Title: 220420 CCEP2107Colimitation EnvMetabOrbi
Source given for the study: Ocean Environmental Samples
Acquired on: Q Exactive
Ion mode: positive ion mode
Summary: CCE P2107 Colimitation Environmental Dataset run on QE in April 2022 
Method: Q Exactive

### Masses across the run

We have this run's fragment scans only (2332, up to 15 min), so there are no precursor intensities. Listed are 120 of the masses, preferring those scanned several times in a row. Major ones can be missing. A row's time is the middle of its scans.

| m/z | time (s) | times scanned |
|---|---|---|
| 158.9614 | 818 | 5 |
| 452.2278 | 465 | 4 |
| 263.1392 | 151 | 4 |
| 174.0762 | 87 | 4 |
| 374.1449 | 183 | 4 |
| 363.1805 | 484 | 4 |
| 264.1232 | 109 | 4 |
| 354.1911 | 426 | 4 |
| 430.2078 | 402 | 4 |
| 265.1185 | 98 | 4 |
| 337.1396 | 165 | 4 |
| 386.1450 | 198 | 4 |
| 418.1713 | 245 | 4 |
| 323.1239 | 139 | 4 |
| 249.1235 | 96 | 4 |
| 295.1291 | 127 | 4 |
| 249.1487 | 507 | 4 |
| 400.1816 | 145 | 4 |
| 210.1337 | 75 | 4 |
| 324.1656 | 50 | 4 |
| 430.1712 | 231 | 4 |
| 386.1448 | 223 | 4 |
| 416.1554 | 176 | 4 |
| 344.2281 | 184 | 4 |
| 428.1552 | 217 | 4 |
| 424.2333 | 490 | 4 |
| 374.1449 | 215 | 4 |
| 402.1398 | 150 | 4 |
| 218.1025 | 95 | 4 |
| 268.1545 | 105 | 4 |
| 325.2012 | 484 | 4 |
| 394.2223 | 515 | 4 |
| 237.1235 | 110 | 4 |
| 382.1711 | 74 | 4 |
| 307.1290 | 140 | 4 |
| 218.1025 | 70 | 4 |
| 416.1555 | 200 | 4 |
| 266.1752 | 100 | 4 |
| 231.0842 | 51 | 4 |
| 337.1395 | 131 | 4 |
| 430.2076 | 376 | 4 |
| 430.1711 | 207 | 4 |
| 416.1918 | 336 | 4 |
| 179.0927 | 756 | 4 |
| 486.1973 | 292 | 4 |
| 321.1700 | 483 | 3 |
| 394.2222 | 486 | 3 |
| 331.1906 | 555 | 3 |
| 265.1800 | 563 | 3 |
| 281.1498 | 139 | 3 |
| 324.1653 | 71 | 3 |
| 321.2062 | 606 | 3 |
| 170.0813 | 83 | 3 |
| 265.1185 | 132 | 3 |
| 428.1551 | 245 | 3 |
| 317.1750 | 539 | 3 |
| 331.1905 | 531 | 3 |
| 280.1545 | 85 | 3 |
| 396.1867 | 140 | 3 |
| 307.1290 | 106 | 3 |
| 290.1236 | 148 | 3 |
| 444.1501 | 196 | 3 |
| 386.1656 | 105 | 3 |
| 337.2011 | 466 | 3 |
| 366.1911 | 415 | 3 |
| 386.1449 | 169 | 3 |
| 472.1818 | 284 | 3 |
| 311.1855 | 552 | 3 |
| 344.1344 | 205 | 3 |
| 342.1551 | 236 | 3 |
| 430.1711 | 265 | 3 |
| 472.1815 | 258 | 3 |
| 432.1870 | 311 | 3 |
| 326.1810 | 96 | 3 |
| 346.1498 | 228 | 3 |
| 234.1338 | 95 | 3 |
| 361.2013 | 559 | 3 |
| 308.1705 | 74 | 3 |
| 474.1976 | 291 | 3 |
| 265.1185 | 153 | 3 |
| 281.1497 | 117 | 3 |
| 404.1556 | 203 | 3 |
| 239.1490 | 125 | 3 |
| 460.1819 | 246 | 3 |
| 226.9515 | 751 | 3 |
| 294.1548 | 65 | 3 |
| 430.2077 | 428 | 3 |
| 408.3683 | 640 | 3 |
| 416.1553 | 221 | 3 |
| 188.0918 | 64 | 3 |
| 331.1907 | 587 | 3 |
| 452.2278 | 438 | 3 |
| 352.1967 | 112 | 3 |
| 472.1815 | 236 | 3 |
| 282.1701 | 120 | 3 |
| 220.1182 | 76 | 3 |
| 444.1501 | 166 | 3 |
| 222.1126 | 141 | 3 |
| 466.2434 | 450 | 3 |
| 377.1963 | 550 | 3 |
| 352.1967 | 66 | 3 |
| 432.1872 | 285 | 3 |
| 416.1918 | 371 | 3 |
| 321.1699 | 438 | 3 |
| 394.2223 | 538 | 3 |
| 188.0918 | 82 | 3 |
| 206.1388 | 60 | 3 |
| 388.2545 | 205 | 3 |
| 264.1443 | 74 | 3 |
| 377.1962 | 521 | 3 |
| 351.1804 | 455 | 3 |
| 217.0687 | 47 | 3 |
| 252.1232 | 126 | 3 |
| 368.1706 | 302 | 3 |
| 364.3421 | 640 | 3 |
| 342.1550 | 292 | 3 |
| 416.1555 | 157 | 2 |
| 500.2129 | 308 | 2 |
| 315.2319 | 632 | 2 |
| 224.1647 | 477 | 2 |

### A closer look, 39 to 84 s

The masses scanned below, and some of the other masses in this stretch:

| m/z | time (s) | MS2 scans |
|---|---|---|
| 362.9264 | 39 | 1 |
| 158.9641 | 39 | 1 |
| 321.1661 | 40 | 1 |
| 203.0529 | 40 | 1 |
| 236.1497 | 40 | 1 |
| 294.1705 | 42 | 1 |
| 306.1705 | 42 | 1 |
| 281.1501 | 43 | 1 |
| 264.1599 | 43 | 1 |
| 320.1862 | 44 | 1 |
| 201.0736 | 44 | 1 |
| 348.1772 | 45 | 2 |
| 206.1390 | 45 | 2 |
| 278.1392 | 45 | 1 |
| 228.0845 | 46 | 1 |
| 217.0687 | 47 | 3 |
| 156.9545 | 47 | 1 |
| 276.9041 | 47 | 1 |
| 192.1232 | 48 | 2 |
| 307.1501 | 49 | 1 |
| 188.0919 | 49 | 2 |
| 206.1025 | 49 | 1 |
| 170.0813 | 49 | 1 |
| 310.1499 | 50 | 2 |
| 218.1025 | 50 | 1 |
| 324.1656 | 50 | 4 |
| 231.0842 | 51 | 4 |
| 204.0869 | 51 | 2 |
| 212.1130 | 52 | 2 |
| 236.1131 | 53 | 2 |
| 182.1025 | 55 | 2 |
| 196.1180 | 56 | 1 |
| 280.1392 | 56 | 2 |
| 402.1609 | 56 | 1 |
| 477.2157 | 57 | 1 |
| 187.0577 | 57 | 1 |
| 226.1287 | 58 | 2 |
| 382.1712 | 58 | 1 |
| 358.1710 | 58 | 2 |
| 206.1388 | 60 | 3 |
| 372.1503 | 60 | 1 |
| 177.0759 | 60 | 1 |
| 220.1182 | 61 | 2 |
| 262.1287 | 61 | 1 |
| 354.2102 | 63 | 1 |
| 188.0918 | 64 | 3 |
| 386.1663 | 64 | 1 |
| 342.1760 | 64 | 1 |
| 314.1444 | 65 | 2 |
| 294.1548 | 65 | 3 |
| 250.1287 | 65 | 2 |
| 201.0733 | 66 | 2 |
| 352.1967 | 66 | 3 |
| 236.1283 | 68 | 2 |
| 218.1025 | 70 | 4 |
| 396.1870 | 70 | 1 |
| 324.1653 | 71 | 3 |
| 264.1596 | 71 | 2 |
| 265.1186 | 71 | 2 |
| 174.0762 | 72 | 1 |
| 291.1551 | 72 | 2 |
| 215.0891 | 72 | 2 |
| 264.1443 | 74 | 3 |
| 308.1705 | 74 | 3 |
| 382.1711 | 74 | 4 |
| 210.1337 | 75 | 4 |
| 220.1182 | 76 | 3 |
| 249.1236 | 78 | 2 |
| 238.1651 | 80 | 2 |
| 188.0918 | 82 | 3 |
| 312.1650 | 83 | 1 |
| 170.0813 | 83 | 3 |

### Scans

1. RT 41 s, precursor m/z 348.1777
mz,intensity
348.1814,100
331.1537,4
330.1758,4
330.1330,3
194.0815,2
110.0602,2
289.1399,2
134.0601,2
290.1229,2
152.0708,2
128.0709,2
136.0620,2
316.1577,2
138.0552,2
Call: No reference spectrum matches. No formula scored well. By mass alone: 152.0708 C8H10NO2+, 138.0552 C7H8NO2+, 136.0620 C5H6N5+, 128.0709 C6H10NO2+, 110.0602 C6H8NO+. Commonly read as 136.0620 (protonated adenine), though other structures fit.

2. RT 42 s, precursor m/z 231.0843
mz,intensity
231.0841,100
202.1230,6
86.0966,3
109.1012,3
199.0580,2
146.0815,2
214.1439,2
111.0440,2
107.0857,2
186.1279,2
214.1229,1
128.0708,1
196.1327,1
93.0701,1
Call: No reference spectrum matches. No formula scored well. Neutral losses: CH4O to 199.0580. By mass alone: 128.0708 C6H10NO2+, 111.0440 C6H7O2+, 107.0857 C8H11+, 93.0701 C7H9+.

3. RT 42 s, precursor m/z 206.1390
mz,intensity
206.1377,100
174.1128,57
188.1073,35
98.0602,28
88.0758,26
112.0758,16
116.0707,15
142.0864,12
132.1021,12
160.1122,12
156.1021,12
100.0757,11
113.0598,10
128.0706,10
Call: [M+H]+ of C9H19NO4; a weak lead is 4-(dimethylamino)-2-methoxy-6-methyloxane-3,5-diol, COC1OC(C)C(O)C(N(C)C)C1O or something close to it.
Fragment ions: 206.1377 = precursor | 174.1128 = C8H16NO3+ | 156.1021 = C8H14NO2+ | 142.0864 = C7H12NO2+ | 132.1021 = C6H14NO2+ | 128.0706 = C6H10NO2+ | 116.0707 = C5H10NO2+ | 113.0598 = C6H9O2+ | 112.0758 = C6H10NO+ | 100.0757 = C5H10NO+ | 98.0602 = C5H8NO+ | 88.0758 = C4H10NO+
Ranked candidates for C9H19NO4 [M+H]+: 4-(dimethylamino)-2-methoxy-6-methyloxane-3,5-diol, COC1OC(C)C(O)C(N(C)C)C1O 27% | not listed 73%

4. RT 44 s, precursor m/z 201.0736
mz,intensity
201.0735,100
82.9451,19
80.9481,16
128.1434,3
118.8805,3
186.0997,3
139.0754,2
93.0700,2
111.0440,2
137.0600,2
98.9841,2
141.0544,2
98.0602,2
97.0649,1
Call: Ion formula probably C7H14NaO5+. This scan alone may not settle the call.

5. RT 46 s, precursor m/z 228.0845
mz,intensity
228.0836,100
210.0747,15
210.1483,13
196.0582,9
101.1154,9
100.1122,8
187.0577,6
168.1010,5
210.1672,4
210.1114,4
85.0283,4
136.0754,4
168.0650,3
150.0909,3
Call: Ion formula probably C8H15NNaO5+.
Fragment ions: 228.0836 = precursor | 210.0747 = C8H13NNaO4+ | 196.0582 = C7H11NNaO4+ | 187.0577 = C6H12NaO5+ | 168.0650 = C8H10NO3+ | 136.0754 = C8H10NO+ | 100.1122 = C6H14N+ | 85.0283 = C4H5O2+

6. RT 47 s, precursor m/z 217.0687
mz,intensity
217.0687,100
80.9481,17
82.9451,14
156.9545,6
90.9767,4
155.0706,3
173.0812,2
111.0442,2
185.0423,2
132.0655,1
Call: Ion formula probably C7H14NaO6+. This scan alone may not settle the call.

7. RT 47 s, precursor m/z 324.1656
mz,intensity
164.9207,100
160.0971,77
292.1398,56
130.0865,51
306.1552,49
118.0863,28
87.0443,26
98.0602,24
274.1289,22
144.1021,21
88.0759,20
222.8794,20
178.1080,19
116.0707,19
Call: Likely formula C13H25NO8 ([M+H]+, ion C13H26NO8+).
Fragment ions: 306.1552 = C13H24NO7+ | 292.1398 = C12H22NO7+ | 274.1289 = C12H20NO6+ | 178.1080 = C7H16NO4+ | 160.0971 = C7H14NO3+ | 144.1021 = C7H14NO2+ | 130.0865 = C6H12NO2+ | 118.0863 = C5H12NO2+ | 116.0707 = C5H10NO2+ | 98.0602 = C5H8NO+ | 88.0759 = C4H10NO+ | 87.0443 = C4H7O2+

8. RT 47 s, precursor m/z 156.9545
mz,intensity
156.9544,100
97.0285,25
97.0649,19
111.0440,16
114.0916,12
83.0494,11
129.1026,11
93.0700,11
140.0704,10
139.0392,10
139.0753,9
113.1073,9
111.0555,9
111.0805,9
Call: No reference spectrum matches. No formula scored well.

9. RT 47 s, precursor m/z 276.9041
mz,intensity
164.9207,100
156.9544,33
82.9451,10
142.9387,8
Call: Likely inorganic or metal-containing ion.

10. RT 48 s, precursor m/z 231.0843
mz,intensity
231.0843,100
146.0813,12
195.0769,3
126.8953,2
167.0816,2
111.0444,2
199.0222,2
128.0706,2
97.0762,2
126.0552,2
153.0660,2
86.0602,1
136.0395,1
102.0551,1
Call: Ion formula probably C8H16NaO6+.

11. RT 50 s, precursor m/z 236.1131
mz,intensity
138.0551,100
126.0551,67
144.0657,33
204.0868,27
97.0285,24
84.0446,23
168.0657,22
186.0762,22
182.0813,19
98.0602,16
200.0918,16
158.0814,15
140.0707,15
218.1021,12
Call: [M+H]+ of C9H17NO6; probably Methyl 2-acetamido-2-deoxy-glucopyranoside, COC1OC(CO)C(O)C(O)C1NC(C)=O or a near isomer.
Fragment ions: 218.1021 = C9H16NO5+ | 204.0868 = C8H14NO5+ | 200.0918 = C9H14NO4+ | 186.0762 = C8H12NO4+ | 182.0813 = C9H12NO3+ | 168.0657 = C8H10NO3+ | 158.0814 = C7H12NO3+ | 144.0657 = C6H10NO3+ | 140.0707 = C7H10NO2+ | 138.0551 = C7H8NO2+ | 126.0551 = C6H8NO2+ | 98.0602 = C5H8NO+ | 97.0285 = C5H5O2+ | 84.0446 = C4H6NO+

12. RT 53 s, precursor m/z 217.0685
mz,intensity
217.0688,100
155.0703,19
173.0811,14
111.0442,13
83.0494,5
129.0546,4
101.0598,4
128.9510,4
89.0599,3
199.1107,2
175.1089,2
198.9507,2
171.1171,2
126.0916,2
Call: Likely formula C7H14O6 ([M+Na]+, ion C7H14NaO6+).

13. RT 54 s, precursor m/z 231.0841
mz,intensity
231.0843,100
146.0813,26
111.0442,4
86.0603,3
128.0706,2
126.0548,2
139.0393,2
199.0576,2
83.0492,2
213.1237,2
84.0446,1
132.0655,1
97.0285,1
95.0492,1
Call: Ion formula probably C8H16NaO6+.

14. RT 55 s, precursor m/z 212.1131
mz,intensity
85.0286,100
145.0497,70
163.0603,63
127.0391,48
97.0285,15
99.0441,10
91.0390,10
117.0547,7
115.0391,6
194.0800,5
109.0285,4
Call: [M+NH4]+ of C7H14O6; a weak lead is Methyl beta-galactoside, COC1OC(CO)C(O)C(O)C1O or something close to it.
Fragment ions: 163.0603 = C6H11O5+ | 145.0497 = C6H9O4+ | 127.0391 = C6H7O3+ | 117.0547 = C5H9O3+ | 115.0391 = C5H7O3+ | 109.0285 = C6H5O2+ | 99.0441 = C5H7O2+ | 97.0285 = C5H5O2+ | 91.0390 = C3H7O3+ | 85.0286 = C4H5O2+

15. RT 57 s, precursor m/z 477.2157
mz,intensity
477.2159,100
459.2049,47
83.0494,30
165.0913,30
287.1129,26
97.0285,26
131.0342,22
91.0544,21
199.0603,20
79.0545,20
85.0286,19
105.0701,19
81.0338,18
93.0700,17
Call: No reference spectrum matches. Candidate ion formulas, none certain: C22H37O9S+ 0.35. Neutral losses: H2O to 459.2049. By mass alone: 165.0913 C10H13O2+, 131.0342 C5H7O4+, 105.0701 C8H9+, 97.0285 C5H5O2+, 93.0700 C7H9+, 91.0544 C7H7+, 85.0286 C4H5O2+, 83.0494 C5H7O+, 81.0338 C5H5O+, 79.0545 C6H7+. Commonly read as 91.0544 (benzyl or tropylium), though other structures fit.

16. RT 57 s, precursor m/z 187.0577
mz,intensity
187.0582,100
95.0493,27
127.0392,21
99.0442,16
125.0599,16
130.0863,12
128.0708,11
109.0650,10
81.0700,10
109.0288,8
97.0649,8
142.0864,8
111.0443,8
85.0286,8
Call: Likely formula C6H12O5 ([M+Na]+, ion C6H12NaO5+).

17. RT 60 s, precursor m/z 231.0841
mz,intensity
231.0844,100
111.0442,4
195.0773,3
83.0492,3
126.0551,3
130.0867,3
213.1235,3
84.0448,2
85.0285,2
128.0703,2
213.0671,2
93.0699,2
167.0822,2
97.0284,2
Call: Likely formula C8H16O6 ([M+Na]+, ion C8H16NaO6+).

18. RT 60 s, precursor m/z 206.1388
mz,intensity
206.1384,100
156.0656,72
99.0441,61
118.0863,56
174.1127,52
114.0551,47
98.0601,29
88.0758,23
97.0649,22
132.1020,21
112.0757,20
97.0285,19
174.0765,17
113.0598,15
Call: Composition C9H20NO4+; not identified further.
Fragment ions: 206.1384 = precursor | 174.1127 = C8H16NO3+ | 132.1020 = C6H14NO2+ | 118.0863 = C5H12NO2+ | 113.0598 = C6H9O2+ | 112.0757 = C6H10NO+ | 99.0441 = C5H7O2+ | 98.0601 = C5H8NO+ | 97.0649 = C6H9O+ | 97.0285 = C5H5O2+ | 88.0758 = C4H10NO+

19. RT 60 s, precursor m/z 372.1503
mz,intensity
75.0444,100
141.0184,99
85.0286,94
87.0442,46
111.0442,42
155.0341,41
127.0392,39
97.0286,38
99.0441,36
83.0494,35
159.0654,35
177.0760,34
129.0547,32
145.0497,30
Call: [M+NH4]+ of C13H22O11; a weak lead is COC1OC(C(=O)O)C(OC2OC(C)C(O)C(O)C2O)C(O)C1O or something close to it. Class: Organooxygen compounds.
Fragment ions: 177.0760 = C7H13O5+ | 159.0654 = C7H11O4+ | 155.0341 = C7H7O4+ | 145.0497 = C6H9O4+ | 141.0184 = C6H5O4+ | 129.0547 = C6H9O3+ | 127.0392 = C6H7O3+ | 111.0442 = C6H7O2+ | 99.0441 = C5H7O2+ | 97.0286 = C5H5O2+ | 87.0442 = C4H7O2+ | 85.0286 = C4H5O2+ | 83.0494 = C5H7O+ | 75.0444 = C3H7O2+

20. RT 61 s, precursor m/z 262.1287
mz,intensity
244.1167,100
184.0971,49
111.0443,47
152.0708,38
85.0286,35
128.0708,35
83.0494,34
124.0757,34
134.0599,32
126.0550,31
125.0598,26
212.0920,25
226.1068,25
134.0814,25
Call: Likely formula C11H19NO6 ([M+H]+, ion C11H20NO6+).
Fragment ions: 226.1068 = C11H16NO4+ | 212.0920 = C10H14NO4+ | 184.0971 = C9H14NO3+ | 152.0708 = C8H10NO2+ | 134.0814 = C5H12NO3+ | 134.0599 = C8H8NO+ | 128.0708 = C6H10NO2+ | 126.0550 = C6H8NO2+ | 125.0598 = C7H9O2+ | 124.0757 = C7H10NO+ | 111.0443 = C6H7O2+ | 85.0286 = C4H5O2+ | 83.0494 = C5H7O+

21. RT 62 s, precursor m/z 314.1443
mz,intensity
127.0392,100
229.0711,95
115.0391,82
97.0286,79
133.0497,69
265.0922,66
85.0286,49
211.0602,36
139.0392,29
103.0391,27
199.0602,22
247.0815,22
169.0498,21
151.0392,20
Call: [M+NH4]+ of C11H20O9; a weak lead is COC(=O)C1(OC)CC(O)C(O)C(C(O)C(O)CO)O1 or something close to it.
Fragment ions: 265.0922 = C10H17O8+ | 247.0815 = C10H15O7+ | 229.0711 = C10H13O6+ | 211.0602 = C10H11O5+ | 199.0602 = C9H11O5+ | 169.0498 = C8H9O4+ | 151.0392 = C8H7O3+ | 139.0392 = C7H7O3+ | 133.0497 = C5H9O4+ | 127.0392 = C6H7O3+ | 115.0391 = C5H7O3+ | 103.0391 = C4H7O3+ | 97.0286 = C5H5O2+ | 85.0286 = C4H5O2+
Ranked candidates for C11H20O9 [M+NH4]+: COC(=O)C1(OC)CC(O)C(O)C(C(O)C(O)CO)O1 20% | not listed 80%

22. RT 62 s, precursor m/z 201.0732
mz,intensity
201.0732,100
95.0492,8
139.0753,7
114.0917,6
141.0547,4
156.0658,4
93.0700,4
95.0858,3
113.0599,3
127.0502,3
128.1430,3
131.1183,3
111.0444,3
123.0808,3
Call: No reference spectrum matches. No formula scored well. By mass alone: 156.0658 C7H10NO3+, 127.0502 C5H7N2O2+.

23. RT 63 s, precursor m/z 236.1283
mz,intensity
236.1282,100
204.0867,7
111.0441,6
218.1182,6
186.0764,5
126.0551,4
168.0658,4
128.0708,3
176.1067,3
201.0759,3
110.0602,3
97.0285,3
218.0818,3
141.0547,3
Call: Composition C13H18NO3+; not identified further.
Fragment ions: 236.1282 = precursor | 218.1182 = C13H16NO2+ | 176.1067 = C11H14NO+ | 168.0658 = C8H10NO3+ | 141.0547 = C7H9O3+ | 128.0708 = C6H10NO2+ | 126.0551 = C6H8NO2+ | 111.0441 = C6H7O2+ | 110.0602 = C6H8NO+ | 97.0285 = C5H5O2+

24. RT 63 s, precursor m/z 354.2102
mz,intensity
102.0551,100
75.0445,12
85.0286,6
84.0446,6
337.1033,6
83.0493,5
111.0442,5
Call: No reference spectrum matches. Candidate ion formulas, none certain: C19H32NO3S+ 0.85. The first would be C19H31NO3S as [M+H]+. Assuming C19H32NO3S+: assigned ions: 111.0442 C6H7O2+, 102.0551 C4H8NO2+, 85.0286 C4H5O2+, 84.0446 C4H6NO+, 83.0493 C5H7O+, 75.0445 C3H7O2+.

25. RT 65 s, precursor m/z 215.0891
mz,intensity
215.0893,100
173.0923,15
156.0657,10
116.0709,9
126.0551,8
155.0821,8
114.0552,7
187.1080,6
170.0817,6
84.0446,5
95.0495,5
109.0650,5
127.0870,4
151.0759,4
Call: Ion formula probably C8H16NaO5+. This scan alone may not settle the call.

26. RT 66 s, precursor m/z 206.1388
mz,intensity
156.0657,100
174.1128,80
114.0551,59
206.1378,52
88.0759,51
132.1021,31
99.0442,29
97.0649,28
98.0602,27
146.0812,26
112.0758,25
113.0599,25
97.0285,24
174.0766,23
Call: Composition C9H20NO4+; not identified further.
Fragment ions: 206.1378 = precursor | 174.1128 = C8H16NO3+ | 146.0812 = C6H12NO3+ | 132.1021 = C6H14NO2+ | 113.0599 = C6H9O2+ | 112.0758 = C6H10NO+ | 99.0442 = C5H7O2+ | 98.0602 = C5H8NO+ | 97.0649 = C6H9O+ | 97.0285 = C5H5O2+ | 88.0759 = C4H10NO+

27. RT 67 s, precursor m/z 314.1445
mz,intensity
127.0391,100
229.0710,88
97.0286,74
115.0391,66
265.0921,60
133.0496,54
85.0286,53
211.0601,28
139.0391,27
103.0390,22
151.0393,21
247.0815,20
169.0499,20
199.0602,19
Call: [M+NH4]+ of C11H20O9; a weak lead is COC(=O)C1(OC)CC(O)C(O)C(C(O)C(O)CO)O1 or something close to it.
Fragment ions: 265.0921 = C10H17O8+ | 247.0815 = C10H15O7+ | 229.0710 = C10H13O6+ | 211.0601 = C10H11O5+ | 199.0602 = C9H11O5+ | 169.0499 = C8H9O4+ | 151.0393 = C8H7O3+ | 139.0391 = C7H7O3+ | 133.0496 = C5H9O4+ | 127.0391 = C6H7O3+ | 115.0391 = C5H7O3+ | 103.0390 = C4H7O3+ | 97.0286 = C5H5O2+ | 85.0286 = C4H5O2+
Ranked candidates for C11H20O9 [M+NH4]+: COC(=O)C1(OC)CC(O)C(O)C(C(O)C(O)CO)O1 20% | not listed 80%

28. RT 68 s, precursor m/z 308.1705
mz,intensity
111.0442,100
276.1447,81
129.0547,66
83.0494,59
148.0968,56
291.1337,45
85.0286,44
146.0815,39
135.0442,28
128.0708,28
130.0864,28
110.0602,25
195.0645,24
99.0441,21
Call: Ion formula probably C13H26NO7+. The call may need more than this one scan.
Fragment ions: 276.1447 = C12H22NO6+ | 195.0645 = C10H11O4+ | 135.0442 = C8H7O2+ | 129.0547 = C6H9O3+ | 111.0442 = C6H7O2+ | 99.0441 = C5H7O2+ | 85.0286 = C4H5O2+ | 83.0494 = C5H7O+

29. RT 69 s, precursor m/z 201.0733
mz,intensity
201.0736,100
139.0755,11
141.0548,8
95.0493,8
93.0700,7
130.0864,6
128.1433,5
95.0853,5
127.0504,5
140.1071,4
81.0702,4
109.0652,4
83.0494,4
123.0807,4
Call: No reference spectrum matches. No formula scored well. By mass alone: 127.0504 C5H7N2O2+.

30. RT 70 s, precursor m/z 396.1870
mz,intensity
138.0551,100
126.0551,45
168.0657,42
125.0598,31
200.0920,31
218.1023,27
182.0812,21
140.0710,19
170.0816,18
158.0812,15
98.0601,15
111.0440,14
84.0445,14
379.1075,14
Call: [M+H]+ of C16H29NO10; a weak lead is COC1OC(C)C(OC2OC(CO)C(O)C(OC)C2NC(C)=O)C(O)C1O or something close to it. Class: Organooxygen compounds.
Fragment ions: 218.1023 = C9H16NO5+ | 200.0920 = C9H14NO4+ | 182.0812 = C9H12NO3+ | 170.0816 = C8H12NO3+ | 168.0657 = C8H10NO3+ | 158.0812 = C7H12NO3+ | 140.0710 = C7H10NO2+ | 138.0551 = C7H8NO2+ | 126.0551 = C6H8NO2+ | 125.0598 = C7H9O2+ | 111.0440 = C6H7O2+ | 98.0601 = C5H8NO+ | 84.0445 = C4H6NO+

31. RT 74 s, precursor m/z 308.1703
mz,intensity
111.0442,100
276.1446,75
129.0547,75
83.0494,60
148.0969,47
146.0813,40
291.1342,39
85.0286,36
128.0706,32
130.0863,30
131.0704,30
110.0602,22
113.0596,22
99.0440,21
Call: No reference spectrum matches. Candidate ion formulas, none certain: C13H26NO7+ 0.82. Assuming C13H26NO7+: assigned product ions: 276.1446 C12H22NO6+, 131.0704 C6H11O3+, 129.0547 C6H9O3+, 113.0596 C6H9O2+, 111.0442 C6H7O2+, 99.0440 C5H7O2+, 85.0286 C4H5O2+, 83.0494 C5H7O+. Neutral losses: CH4O to 276.1446.

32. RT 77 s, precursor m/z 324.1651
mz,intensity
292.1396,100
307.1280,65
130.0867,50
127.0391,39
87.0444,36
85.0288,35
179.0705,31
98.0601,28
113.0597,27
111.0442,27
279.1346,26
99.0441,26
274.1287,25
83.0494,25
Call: Ion formula probably C13H26NO8+.
Fragment ions: 292.1396 = C12H22NO7+ | 274.1287 = C12H20NO6+ | 179.0705 = C10H11O3+ | 130.0867 = C6H12NO2+ | 127.0391 = C6H7O3+ | 113.0597 = C6H9O2+ | 111.0442 = C6H7O2+ | 99.0441 = C5H7O2+ | 98.0601 = C5H8NO+ | 87.0444 = C4H7O2+ | 85.0288 = C4H5O2+ | 83.0494 = C5H7O+

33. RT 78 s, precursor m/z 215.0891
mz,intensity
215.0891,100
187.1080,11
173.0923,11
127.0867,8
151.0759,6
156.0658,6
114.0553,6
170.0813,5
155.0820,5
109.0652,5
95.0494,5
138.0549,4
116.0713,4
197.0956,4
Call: Ion formula probably C8H16NaO5+.

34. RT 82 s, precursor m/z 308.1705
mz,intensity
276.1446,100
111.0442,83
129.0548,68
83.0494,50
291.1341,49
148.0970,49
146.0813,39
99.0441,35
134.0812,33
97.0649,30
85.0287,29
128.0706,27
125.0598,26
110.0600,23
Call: Ion formula probably C13H26NO7+. The call may need more than this one scan.
Fragment ions: 276.1446 = C12H22NO6+ | 129.0548 = C6H9O3+ | 125.0598 = C7H9O2+ | 111.0442 = C6H7O2+ | 99.0441 = C5H7O2+ | 97.0649 = C6H9O+ | 85.0287 = C4H5O2+ | 83.0494 = C5H7O+

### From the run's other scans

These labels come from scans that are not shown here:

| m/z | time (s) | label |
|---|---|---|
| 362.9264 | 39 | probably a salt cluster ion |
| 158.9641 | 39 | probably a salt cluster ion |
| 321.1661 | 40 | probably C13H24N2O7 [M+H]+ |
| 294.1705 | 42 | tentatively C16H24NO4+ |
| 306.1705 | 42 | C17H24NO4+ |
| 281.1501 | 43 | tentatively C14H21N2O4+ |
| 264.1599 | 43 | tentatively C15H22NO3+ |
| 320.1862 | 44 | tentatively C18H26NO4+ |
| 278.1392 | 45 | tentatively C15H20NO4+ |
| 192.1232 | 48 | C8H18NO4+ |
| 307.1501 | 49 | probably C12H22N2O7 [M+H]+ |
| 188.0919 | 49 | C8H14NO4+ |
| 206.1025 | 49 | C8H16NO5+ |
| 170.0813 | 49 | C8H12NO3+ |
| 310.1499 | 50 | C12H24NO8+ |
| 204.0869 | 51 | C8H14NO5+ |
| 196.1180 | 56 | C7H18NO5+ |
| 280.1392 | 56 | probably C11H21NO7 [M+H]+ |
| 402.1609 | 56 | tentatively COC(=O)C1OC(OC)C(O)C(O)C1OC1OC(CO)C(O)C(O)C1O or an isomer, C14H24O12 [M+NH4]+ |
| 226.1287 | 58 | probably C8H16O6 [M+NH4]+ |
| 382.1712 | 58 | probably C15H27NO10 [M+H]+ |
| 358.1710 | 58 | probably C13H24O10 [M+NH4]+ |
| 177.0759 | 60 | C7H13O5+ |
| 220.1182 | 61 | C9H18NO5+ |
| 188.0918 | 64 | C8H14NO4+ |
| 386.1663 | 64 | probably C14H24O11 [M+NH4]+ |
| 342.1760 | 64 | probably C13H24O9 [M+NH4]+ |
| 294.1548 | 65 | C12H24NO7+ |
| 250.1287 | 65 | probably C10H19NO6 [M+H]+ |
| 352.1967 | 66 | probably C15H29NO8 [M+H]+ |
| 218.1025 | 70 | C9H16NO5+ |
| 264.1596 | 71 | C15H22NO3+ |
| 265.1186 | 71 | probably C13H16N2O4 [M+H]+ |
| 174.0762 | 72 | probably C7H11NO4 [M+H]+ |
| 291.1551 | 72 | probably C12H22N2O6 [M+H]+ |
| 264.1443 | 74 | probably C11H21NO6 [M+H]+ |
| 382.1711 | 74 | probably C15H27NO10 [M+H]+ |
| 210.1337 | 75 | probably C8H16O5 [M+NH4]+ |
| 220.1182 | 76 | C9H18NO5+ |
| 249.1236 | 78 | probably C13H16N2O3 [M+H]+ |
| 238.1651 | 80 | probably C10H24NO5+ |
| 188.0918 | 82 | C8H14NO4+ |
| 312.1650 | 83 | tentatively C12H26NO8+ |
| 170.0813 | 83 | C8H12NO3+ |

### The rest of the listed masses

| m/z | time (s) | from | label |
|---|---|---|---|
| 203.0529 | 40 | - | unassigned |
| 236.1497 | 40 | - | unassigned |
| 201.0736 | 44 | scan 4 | tentatively C7H14NaO5+ |
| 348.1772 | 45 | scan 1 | unassigned |
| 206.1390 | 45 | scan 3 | tentatively 4-(dimethylamino)-2-methoxy-6-methyloxane-3,5-diol or an isomer, C9H19NO4 [M+H]+ |
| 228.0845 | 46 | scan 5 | tentatively C8H15NNaO5+ |
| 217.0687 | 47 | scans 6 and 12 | probably C7H14O6 [M+Na]+ |
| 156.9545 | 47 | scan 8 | unassigned |
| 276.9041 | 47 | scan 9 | probably an inorganic or metal-containing ion |
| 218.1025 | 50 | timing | probably [M+H-H2O]+ of the molecule that gives 236.1131 (likely Methyl 2-acetamido-2-deoxy-glucopyranoside or an isomer) |
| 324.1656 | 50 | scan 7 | probably C13H25NO8 [M+H]+ |
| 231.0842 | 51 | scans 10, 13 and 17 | probably C8H16O6 [M+Na]+ |
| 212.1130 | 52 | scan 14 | tentatively Methyl beta-galactoside or an isomer, C7H14O6 [M+NH4]+ |
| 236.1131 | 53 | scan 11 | likely Methyl 2-acetamido-2-deoxy-glucopyranoside or an isomer, C9H17NO6 [M+H]+ |
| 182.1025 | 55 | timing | probably [M+NH4]+ of the molecule that gives 187.0577 (C6H12O5) |
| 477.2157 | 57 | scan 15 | unassigned |
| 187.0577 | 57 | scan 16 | probably C6H12O5 [M+Na]+ |
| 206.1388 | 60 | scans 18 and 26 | C9H20NO4+ |
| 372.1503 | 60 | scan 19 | tentatively COC1OC(C(=O)O)C(OC2OC(C)C(O)C(O)C2O)C(O)C1O or an isomer, C13H22O11 [M+NH4]+ |
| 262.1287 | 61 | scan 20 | probably C11H19NO6 [M+H]+ |
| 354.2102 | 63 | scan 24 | unassigned |
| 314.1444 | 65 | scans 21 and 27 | tentatively COC(=O)C1(OC)CC(O)C(O)C(C(O)C(O)CO)O1 or an isomer, C11H20O9 [M+NH4]+ |
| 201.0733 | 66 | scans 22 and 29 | unassigned |
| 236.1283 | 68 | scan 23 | C13H18NO3+ |
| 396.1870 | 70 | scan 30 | tentatively COC1OC(C)C(OC2OC(CO)C(O)C(OC)C2NC(C)=O)C(O)C1O or an isomer, C16H29NO10 [M+H]+ |
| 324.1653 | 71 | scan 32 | tentatively C13H26NO8+ |
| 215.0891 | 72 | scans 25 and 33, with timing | probably [M+Na]+ of the molecule that gives 210.1337 (C8H16O5) |
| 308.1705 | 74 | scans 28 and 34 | tentatively C13H26NO7+ |

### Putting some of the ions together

- At 53 s, 2 masses probably come from one molecule, likely Methyl 2-acetamido-2-deoxy-glucopyranoside or an isomer (C9H17NO6): 236.1131 [M+H]+ and 218.1025 [M+H-H2O]+.
- At 57 s, 2 masses probably come from one molecule, C6H12O5: 187.0577 [M+Na]+ and 182.1025 [M+NH4]+.
- At 75 s, 2 masses probably come from one molecule, C8H16O5: 210.1337 [M+NH4]+ and 215.0891 [M+Na]+.